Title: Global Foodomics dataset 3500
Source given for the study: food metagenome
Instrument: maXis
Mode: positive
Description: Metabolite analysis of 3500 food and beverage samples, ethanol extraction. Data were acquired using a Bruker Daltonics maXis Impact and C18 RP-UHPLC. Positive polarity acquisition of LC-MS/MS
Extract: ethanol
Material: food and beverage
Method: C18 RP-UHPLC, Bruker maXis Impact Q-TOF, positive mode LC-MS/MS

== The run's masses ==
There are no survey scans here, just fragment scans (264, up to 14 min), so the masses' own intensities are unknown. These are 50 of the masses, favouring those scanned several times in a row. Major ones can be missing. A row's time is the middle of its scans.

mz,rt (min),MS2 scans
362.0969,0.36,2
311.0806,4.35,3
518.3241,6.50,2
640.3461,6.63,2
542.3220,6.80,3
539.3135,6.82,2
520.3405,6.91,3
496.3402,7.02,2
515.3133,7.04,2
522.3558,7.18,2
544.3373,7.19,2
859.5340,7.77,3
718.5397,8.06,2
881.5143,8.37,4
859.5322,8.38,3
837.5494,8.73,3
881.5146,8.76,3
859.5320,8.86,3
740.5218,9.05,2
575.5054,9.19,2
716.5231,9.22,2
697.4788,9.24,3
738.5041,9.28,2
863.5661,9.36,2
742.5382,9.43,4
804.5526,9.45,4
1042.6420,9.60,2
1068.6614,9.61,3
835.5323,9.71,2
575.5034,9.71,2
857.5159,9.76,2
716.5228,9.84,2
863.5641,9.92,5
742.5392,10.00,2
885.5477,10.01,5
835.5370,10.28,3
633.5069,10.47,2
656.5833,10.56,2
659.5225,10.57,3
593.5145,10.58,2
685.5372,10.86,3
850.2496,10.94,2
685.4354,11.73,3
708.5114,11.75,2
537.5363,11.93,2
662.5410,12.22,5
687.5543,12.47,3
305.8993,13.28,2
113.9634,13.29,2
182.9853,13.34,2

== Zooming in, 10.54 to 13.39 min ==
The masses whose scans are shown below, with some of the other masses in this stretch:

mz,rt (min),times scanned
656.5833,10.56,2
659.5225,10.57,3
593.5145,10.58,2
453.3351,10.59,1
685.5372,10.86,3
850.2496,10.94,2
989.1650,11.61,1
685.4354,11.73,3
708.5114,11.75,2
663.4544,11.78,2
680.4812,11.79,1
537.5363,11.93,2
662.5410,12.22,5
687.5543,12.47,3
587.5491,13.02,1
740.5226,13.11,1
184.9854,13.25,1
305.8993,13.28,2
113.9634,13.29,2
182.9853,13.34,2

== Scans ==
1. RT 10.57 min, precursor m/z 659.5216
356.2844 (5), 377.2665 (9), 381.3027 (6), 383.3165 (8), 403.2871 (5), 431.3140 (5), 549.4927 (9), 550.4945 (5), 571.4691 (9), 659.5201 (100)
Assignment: Composition C39H72NaO6+; not identified further. Class: Glycerolipids.
Peak formulas, by exact mass:
383.3165 C23H43O4+
431.3140 C25H44NaO4+
659.5201 C39H72NaO6+ precursor

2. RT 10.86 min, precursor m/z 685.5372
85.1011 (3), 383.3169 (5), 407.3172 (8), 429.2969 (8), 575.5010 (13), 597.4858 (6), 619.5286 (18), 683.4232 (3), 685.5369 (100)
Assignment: Tentative composition C41H74NaO6+.
Peak formulas, by exact mass:
85.1011 C6H13+
383.3169 C23H43O4+
407.3172 C25H43O4+
429.2969 C25H42NaO4+
685.5369 C41H74NaO6+ precursor

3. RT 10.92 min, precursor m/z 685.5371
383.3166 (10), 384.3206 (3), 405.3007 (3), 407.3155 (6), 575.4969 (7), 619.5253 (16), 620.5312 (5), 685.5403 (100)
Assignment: Tentative composition C41H74NaO6+.
Peak formulas, by exact mass:
383.3166 C23H43O4+
405.3007 C25H41O4+
407.3155 C25H43O4+
575.4969 C35H68NaO4+
685.5403 C41H74NaO6+ precursor

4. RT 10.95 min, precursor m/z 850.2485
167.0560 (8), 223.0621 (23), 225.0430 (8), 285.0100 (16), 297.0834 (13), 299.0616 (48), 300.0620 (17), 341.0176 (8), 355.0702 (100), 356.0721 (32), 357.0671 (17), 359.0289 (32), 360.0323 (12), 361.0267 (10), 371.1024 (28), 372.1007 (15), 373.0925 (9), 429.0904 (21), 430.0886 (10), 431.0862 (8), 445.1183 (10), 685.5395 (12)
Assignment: Reads as siloxane background ion.

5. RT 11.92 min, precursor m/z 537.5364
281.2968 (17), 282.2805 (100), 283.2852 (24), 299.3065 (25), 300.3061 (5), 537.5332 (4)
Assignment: Tentative composition C34H69N2O2+. This scan alone may not settle the call.

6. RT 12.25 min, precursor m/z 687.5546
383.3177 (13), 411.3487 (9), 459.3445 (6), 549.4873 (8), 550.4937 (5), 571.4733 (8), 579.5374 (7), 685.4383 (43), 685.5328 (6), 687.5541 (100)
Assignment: Composition C41H76NaO6+; not identified further.

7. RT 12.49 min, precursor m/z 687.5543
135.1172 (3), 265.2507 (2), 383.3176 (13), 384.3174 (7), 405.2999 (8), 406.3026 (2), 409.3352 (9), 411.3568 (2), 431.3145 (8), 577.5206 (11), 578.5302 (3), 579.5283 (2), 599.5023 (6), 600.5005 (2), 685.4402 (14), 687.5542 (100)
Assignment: Composition C41H76NaO6+; not identified further.

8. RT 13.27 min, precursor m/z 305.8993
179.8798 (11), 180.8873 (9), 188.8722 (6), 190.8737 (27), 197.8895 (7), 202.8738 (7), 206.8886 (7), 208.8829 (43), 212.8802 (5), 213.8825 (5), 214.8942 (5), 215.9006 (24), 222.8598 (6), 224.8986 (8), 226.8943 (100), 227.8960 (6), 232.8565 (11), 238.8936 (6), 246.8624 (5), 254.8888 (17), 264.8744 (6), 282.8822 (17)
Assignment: Reads as inorganic or metal-containing ion.

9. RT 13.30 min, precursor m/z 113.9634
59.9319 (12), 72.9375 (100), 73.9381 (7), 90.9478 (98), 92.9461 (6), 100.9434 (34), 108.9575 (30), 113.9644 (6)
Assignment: Reads as inorganic or metal-containing ion.

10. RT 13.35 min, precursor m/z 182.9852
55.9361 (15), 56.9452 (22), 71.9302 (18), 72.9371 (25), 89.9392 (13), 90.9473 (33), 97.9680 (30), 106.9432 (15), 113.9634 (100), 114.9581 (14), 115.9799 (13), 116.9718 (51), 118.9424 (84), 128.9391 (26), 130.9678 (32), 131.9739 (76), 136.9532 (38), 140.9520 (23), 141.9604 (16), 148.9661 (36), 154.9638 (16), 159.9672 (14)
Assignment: Reads as inorganic or metal-containing ion.

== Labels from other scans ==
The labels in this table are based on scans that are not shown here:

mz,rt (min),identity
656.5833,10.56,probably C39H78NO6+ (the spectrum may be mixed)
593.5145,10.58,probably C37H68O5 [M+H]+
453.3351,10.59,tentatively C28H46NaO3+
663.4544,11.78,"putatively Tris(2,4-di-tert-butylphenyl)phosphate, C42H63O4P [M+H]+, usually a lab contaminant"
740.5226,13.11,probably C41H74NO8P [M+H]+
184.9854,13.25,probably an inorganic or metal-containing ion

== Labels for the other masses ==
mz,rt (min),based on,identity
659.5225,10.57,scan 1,C39H72NaO6+
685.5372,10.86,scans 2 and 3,tentatively C41H74NaO6+
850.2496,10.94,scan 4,probably a siloxane background ion
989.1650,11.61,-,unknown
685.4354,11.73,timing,"probably [M+Na]+ of the molecule that gives 663.4544 (putatively Tris(2,4-di-tert-butylphenyl)phosphate), usually a lab contaminant"
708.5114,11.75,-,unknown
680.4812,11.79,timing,"probably [M+NH4]+ of the molecule that gives 663.4544 (putatively Tris(2,4-di-tert-butylphenyl)phosphate), usually a lab contaminant"
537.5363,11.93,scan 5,tentatively C34H69N2O2+
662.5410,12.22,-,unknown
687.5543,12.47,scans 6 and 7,probably C41H76NaO6+
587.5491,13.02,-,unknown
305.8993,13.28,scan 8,probably an inorganic or metal-containing ion
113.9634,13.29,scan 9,probably an inorganic or metal-containing ion
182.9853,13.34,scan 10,probably an inorganic or metal-containing ion

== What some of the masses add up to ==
- At 11.78 min, 3 masses probably come from one molecule, putatively Tris(2,4-di-tert-butylphenyl)phosphate (C42H63O4P), usually a lab contaminant: 663.4544 [M+H]+, 685.4354 [M+Na]+ and 680.4812 [M+NH4]+.